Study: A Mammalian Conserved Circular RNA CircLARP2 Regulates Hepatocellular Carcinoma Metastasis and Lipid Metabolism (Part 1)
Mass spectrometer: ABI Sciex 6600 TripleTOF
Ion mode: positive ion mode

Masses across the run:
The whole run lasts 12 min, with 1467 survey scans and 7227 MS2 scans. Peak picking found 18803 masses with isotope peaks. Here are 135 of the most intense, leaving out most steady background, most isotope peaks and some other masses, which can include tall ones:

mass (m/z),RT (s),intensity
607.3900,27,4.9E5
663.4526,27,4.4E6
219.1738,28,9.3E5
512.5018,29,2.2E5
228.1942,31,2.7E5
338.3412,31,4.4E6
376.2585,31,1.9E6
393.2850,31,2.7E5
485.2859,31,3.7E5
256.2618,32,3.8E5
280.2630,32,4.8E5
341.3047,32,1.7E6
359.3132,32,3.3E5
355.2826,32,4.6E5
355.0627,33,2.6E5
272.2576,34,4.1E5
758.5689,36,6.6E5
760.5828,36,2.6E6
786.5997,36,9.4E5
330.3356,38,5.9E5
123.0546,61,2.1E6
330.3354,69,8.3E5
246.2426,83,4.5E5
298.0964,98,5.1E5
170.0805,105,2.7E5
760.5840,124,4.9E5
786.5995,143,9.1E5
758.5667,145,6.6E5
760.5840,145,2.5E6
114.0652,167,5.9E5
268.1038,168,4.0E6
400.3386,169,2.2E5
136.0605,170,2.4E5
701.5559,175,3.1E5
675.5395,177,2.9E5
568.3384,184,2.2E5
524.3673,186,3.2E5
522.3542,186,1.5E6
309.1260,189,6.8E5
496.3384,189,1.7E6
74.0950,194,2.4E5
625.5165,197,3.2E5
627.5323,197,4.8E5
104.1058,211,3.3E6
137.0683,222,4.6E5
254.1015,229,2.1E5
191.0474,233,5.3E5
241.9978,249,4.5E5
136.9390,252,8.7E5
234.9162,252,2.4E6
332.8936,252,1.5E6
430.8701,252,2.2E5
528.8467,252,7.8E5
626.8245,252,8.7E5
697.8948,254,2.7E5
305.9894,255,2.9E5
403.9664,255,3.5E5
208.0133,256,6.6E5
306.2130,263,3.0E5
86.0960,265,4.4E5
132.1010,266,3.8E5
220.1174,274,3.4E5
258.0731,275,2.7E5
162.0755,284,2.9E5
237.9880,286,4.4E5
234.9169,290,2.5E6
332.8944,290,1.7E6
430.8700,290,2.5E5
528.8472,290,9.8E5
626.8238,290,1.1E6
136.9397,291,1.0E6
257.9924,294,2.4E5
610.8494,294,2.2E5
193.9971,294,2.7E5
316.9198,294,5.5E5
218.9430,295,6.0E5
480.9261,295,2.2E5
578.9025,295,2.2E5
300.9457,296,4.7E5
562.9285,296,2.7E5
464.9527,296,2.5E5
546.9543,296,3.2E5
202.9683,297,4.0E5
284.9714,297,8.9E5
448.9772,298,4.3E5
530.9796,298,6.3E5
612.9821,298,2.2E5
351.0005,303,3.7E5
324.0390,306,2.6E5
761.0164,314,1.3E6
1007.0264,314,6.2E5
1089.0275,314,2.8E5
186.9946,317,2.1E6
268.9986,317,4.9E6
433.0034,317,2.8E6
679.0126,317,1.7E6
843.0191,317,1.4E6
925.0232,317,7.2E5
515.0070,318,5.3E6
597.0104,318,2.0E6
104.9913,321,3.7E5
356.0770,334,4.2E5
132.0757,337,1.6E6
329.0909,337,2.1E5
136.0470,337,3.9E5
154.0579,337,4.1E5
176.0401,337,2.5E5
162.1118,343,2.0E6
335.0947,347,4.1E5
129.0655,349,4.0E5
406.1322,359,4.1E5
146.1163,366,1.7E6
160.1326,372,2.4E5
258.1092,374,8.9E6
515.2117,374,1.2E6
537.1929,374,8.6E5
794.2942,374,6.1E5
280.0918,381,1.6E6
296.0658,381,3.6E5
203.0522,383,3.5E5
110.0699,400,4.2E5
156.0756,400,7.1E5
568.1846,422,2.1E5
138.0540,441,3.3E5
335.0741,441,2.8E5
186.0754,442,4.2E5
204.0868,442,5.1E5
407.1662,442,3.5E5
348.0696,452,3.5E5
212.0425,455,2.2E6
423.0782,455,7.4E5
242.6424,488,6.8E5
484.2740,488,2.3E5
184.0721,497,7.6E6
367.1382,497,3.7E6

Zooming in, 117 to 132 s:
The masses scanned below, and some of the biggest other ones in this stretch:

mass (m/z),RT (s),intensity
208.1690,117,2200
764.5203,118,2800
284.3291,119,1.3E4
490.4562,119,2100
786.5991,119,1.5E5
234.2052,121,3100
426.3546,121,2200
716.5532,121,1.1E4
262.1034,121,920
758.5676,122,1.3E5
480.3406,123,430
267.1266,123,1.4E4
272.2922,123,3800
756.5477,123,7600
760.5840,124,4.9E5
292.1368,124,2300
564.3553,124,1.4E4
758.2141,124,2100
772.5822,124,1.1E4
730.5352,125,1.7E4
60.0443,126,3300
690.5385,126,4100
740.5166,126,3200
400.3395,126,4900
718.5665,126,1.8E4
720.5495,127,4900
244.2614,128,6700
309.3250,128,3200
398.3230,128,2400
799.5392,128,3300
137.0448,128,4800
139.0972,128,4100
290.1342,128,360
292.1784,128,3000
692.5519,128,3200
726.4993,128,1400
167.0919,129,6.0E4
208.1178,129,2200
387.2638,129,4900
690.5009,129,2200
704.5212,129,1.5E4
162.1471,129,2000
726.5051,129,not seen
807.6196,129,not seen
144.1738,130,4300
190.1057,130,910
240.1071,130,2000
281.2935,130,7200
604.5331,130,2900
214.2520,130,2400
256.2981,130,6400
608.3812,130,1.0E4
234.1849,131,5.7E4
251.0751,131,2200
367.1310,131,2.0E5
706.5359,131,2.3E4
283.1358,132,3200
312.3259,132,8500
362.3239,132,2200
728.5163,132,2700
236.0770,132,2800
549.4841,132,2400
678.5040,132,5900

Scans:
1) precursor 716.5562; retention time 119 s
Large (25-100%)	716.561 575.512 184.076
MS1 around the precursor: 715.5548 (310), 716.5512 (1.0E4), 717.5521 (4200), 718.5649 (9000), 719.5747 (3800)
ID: Ion C40H79NO7P+, likely [M+H]+ of C40H78NO7P; structure open. Class: Glycerophospholipids.
Fragment ions:
  184.076 = C12H10NO+
  575.512 = C34H72O4P+
  716.561 = precursor

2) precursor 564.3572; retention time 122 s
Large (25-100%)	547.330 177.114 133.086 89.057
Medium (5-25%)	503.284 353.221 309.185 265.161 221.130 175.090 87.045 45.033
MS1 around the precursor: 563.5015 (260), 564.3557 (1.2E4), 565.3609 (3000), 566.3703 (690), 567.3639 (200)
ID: Composition C24H54NO13+; not identified further.
Fragment ions:
  45.033 = C2H5O+
  87.045 = C4H7O2+
  133.086 = C6H13O3+
  221.130 = C17H17+
  309.185 = C21H25O2+
  547.330 = C24H51O13+ (NH3 lost)

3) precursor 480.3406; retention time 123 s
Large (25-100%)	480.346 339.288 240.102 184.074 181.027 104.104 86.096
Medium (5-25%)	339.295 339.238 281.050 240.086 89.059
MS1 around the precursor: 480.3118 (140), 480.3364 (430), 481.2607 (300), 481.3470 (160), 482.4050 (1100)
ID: Ion C24H51NO6P+, likely [M+H]+ of C24H50NO6P; structure open.
Fragment ions:
  86.096 = C5H12N+
  339.288 = C21H39O3+
  480.346 = precursor

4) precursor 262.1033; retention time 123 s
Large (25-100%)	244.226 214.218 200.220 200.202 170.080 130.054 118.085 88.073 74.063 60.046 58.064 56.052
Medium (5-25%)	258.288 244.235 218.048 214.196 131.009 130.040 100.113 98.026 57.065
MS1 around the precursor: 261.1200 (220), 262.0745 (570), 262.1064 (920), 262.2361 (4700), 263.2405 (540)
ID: By mass alone: 118.085 C5H12NO2+, 58.064 C3H8N+.

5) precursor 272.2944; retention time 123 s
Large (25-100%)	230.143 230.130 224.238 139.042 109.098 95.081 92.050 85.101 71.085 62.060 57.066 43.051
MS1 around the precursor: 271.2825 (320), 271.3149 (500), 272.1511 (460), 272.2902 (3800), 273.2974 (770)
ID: Ion formula probably C17H38NO+.

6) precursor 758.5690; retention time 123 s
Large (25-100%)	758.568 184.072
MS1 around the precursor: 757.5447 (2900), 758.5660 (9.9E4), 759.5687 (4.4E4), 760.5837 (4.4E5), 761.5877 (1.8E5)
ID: Ion formula probably C42H81NO8P+. Class: Glycerophospholipids.
Fragment ions:
  184.072 = C5H15NO4P+
  758.568 = precursor

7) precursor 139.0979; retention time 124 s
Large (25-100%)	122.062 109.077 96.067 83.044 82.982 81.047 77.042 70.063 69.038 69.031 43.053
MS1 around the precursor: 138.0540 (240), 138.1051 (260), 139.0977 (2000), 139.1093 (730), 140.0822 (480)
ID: Ion formula probably C6H11N4+. A better scan would help confirm this. Some main peaks are unassigned, so the spectrum may be mixed.

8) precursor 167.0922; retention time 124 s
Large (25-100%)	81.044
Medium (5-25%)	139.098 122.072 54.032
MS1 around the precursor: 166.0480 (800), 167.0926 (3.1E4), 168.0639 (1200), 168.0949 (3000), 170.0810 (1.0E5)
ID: Tentatively 4-amino-5-formamidomethyl-2-methylpyrimidine, Cc1ncc(CNC=O)c(N)n1 (C7H10N4O, [M+H]+). Class: Diazines.
Fragment ions:
  81.044 = C4H5N2+ (C3H6N2O lost)
  122.072 = C6H8N3+ (CH3NO lost)
  139.098 = C6H11N4+ (CO lost)
Candidates for C7H10N4O [M+H]+, with the chance of each:
  4-amino-5-formamidomethyl-2-methylpyrimidine, Cc1ncc(CNC=O)c(N)n1: 0.66
  not listed: 0.34

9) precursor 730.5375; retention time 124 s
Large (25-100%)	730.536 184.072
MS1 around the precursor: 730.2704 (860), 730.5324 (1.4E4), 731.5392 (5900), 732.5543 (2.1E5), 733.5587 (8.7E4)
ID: Ion C40H77NO8P+, likely [M+H]+ of C40H76NO8P; structure open.
Fragment ions:
  184.072 = C5H15NO4P+
  730.536 = precursor

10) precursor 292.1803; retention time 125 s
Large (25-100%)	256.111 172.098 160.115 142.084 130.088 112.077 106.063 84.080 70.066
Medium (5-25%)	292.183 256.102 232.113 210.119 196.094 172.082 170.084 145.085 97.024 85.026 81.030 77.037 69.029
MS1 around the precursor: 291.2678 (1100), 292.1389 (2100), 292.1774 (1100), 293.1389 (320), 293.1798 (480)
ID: Composition C19H22N3+; not identified further. A better scan would help confirm this. Some main peaks are unassigned, so the spectrum may be mixed. The spectrum may be mixed.

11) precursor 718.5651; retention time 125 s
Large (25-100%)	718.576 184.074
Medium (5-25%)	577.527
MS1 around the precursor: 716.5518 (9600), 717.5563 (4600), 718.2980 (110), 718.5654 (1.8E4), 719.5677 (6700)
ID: Probably PC O-32:2, C40H78NO7P, as [M+H]+. What was isolated is the M+2 isotope of that ion.

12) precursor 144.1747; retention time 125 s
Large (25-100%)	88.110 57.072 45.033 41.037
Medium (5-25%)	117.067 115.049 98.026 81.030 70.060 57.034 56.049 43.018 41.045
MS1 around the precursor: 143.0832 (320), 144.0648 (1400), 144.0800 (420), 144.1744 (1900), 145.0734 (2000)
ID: Composition C9H22N+; not identified further. A better scan would help confirm this. Some main peaks are unassigned, so the spectrum may be mixed. The spectrum may be mixed.

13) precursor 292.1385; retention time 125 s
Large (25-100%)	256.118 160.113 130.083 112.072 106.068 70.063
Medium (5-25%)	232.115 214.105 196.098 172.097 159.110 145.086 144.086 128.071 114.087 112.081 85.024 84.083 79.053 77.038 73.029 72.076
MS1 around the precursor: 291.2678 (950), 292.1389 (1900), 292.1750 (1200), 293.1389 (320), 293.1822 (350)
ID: Ion formula probably C12H22NO7+.
Fragment ions:
  73.029 = C3H5O2+
  77.038 = C6H5+
  79.053 = C6H7+
  128.071 = C6H10NO2+
  145.086 = C7H13O3+
  160.113 = C11H14N+
  172.097 = C8H14NO3+
  196.098 = C10H14NO3+
  214.105 = C10H16NO4+ (C2H6O3 lost)
  256.118 = C12H18NO5+ (2 H2O lost)

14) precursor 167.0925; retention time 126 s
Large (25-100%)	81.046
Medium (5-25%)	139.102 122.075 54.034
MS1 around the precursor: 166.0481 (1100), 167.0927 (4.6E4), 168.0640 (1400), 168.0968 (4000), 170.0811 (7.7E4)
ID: Tentatively 4-amino-5-formamidomethyl-2-methylpyrimidine, Cc1ncc(CNC=O)c(N)n1 (C7H10N4O, [M+H]+). Class: Diazines.
Fragment ions:
  54.034 = C3H4N+
  81.046 = C4H5N2+ (C3H6N2O lost)
Candidates for C7H10N4O [M+H]+, with the chance of each:
  4-amino-5-formamidomethyl-2-methylpyrimidine, Cc1ncc(CNC=O)c(N)n1: 0.66
  not listed: 0.34

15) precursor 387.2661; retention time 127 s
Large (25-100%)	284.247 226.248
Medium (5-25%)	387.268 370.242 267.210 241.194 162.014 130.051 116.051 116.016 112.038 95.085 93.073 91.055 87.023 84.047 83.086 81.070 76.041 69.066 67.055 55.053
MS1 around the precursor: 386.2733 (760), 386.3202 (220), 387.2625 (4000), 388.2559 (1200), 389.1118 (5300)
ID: By mass alone: 95.085 C7H11+, 91.055 C7H7+, 83.086 C6H11+, 81.070 C6H9+, 67.055 C5H7+.

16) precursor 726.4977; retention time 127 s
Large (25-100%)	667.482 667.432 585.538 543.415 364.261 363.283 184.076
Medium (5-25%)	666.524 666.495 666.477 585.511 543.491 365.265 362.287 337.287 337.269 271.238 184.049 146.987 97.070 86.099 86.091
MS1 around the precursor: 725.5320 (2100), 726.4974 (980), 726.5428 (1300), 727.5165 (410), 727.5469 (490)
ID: Ion formula probably C38H74NNaO8P+. This ion alone may not settle the call. The spectrum may be mixed.
Fragment ions:
  184.076 = C12H10NO+
  337.269 = C19H38NaO3+
  362.287 = C19H40NO5+
  543.491 = C33H68O3P+
  585.538 = C36H74O3P+
  666.477 = C36H70NNaO6P+ (C2H4O2 lost)
  667.432 = C35H65NaO8P+ (C3H9N lost)

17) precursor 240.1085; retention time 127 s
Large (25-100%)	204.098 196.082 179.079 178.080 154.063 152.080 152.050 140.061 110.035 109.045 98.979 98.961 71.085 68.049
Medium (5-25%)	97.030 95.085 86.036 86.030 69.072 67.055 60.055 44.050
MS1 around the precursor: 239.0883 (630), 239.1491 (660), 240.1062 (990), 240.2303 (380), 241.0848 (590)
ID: By mass alone: 95.085 C7H11+, 71.085 C5H11+, 68.049 C4H6N+, 44.050 C2H6N+. The spectrum may be mixed.

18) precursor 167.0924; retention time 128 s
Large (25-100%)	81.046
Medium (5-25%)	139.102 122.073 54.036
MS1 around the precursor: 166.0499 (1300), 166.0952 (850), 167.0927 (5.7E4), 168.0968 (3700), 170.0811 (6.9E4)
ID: Tentatively 4-amino-5-formamidomethyl-2-methylpyrimidine, Cc1ncc(CNC=O)c(N)n1 (C7H10N4O, [M+H]+). Class: Diazines.
Fragment ions:
  81.046 = C4H5N2+ (C3H6N2O lost)
Candidates for C7H10N4O [M+H]+, with the chance of each:
  4-amino-5-formamidomethyl-2-methylpyrimidine, Cc1ncc(CNC=O)c(N)n1: 0.66
  not listed: 0.34

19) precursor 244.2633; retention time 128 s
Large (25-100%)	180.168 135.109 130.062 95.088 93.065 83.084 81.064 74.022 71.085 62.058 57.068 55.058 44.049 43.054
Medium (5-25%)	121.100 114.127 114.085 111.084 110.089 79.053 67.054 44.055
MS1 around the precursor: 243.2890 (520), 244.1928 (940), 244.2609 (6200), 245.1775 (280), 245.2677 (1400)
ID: Ion formula probably C15H34NO+. Some main peaks are unassigned, so the spectrum may be mixed.

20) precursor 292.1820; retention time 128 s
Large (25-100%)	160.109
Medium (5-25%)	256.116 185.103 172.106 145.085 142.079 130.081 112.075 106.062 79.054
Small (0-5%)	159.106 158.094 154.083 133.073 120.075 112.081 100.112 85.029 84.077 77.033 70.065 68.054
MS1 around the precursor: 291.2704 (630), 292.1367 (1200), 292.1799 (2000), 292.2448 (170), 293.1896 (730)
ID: Composition C19H22N3+; not identified further. A better scan would help confirm this. Some main peaks are unassigned, so the spectrum may be mixed.

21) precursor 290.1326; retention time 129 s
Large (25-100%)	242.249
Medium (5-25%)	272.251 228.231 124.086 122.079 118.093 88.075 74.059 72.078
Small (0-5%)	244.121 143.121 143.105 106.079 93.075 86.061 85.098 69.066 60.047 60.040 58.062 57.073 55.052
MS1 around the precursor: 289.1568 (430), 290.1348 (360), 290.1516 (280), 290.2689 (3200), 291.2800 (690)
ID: By mass alone: 88.075 C4H10NO+, 74.059 C3H8NO+. The spectrum may be mixed.

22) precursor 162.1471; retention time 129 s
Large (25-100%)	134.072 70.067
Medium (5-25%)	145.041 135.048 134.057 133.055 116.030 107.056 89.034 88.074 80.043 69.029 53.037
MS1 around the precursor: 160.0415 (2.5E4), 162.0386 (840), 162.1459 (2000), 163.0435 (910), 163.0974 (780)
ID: Ion formula probably C8H20NO2+. A better scan would help confirm this. Some main peaks are unassigned, so the spectrum may be mixed.

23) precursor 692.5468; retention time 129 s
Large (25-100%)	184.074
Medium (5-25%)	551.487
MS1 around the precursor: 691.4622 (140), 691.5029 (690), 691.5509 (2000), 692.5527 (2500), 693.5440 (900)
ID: Tentatively the lipid PC O-30:1 (C38H76NO7P, [M+H]+). What was isolated is the M+2 isotope of that ion.

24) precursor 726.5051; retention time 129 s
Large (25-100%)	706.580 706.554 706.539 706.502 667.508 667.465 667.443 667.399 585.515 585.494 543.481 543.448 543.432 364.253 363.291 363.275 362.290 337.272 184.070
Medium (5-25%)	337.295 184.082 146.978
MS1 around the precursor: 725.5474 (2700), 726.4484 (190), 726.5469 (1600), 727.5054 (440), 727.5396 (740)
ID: Composition C38H74NNaO8P+; not identified further. Class: Glycerophospholipids. This ion alone may not settle the call.
Fragment ions:
  362.290 = C19H40NO5+
  585.494 = C33H71NaO4P+

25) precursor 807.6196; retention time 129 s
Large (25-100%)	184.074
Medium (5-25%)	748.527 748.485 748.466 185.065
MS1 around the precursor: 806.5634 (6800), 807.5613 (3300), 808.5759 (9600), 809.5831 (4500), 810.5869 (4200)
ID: Probably PS O-37:1, C43H84NO9P, as [M+NH4]+.

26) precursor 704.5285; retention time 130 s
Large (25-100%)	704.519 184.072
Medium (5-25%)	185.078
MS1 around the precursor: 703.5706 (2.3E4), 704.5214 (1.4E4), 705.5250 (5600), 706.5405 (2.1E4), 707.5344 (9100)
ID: Ion C38H75NO8P+, likely [M+H]+ of C38H74NO8P; structure open. Class: Glycerophospholipids.
Fragment ions:
  184.072 = C5H15NO4P+
  704.519 = precursor

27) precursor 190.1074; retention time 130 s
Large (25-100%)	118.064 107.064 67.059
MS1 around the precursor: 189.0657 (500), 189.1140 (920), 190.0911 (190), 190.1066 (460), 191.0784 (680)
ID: Ion formula probably C8H16NO4+. This ion alone may not settle the call. Some main peaks are unassigned, so the spectrum may be mixed.

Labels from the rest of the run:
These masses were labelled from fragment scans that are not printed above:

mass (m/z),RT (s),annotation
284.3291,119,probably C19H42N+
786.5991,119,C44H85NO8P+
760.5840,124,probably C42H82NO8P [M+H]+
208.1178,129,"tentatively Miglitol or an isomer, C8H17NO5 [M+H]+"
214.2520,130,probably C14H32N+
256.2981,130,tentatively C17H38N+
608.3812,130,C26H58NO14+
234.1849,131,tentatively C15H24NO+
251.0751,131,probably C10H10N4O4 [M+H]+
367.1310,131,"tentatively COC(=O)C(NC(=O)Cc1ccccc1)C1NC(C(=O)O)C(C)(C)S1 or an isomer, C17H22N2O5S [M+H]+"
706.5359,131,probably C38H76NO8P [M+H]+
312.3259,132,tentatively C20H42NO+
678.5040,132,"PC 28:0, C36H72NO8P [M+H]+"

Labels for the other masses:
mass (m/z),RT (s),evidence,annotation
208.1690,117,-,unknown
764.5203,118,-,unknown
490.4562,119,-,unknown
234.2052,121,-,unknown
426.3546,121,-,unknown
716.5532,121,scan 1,probably C40H78NO7P [M+H]+
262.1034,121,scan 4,unknown
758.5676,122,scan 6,tentatively C42H81NO8P+
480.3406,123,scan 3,probably C24H50NO6P [M+H]+
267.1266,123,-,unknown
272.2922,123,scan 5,tentatively C17H38NO+
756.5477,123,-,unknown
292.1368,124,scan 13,tentatively C12H22NO7+
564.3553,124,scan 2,C24H54NO13+
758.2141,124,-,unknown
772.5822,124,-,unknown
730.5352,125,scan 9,probably C40H76NO8P [M+H]+
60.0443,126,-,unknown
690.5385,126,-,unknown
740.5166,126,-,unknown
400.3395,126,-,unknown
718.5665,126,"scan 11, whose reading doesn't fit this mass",unknown
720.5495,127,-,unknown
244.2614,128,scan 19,tentatively C15H34NO+ (the spectrum may be mixed)
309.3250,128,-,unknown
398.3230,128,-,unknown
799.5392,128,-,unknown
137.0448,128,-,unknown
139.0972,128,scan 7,tentatively C6H11N4+ (the spectrum may be mixed)
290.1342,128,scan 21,unknown
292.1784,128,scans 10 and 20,probably C19H22N3+ (the spectrum may be mixed)
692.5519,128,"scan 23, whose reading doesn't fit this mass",unknown
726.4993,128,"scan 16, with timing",probably [M+Na]+ of the molecule that gives 704.5212 (C38H74NO8P)
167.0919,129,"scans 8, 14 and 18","tentatively 4-amino-5-formamidomethyl-2-methylpyrimidine, C7H10N4O [M+H]+"
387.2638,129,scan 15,unknown
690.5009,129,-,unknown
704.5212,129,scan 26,probably C38H74NO8P [M+H]+
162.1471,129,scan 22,tentatively C8H20NO2+ (the spectrum may be mixed)
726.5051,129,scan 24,"probably C38H74NNaO8P+ (not in the survey scan, so doubtful)"
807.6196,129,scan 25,"likely PS O-37:1, C43H84NO9P [M+NH4]+ (not in the survey scan, so doubtful)"
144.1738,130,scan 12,probably C9H22N+ (the spectrum may be mixed)
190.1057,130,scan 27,tentatively C8H16NO4+ (the spectrum may be mixed)
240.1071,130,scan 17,unknown
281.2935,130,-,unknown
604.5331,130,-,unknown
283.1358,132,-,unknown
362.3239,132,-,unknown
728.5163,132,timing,probably [M+Na]+ of the molecule that gives 706.5359 (C38H76NO8P)
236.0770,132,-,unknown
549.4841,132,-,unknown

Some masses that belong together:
- At 129 s, 2 masses probably come from one molecule, C38H74NO8P: 704.5212 [M+H]+ and 726.4993 [M+Na]+.
- At 131 s, 2 masses probably come from one molecule, C38H76NO8P: 706.5359 [M+H]+ and 728.5163 [M+Na]+.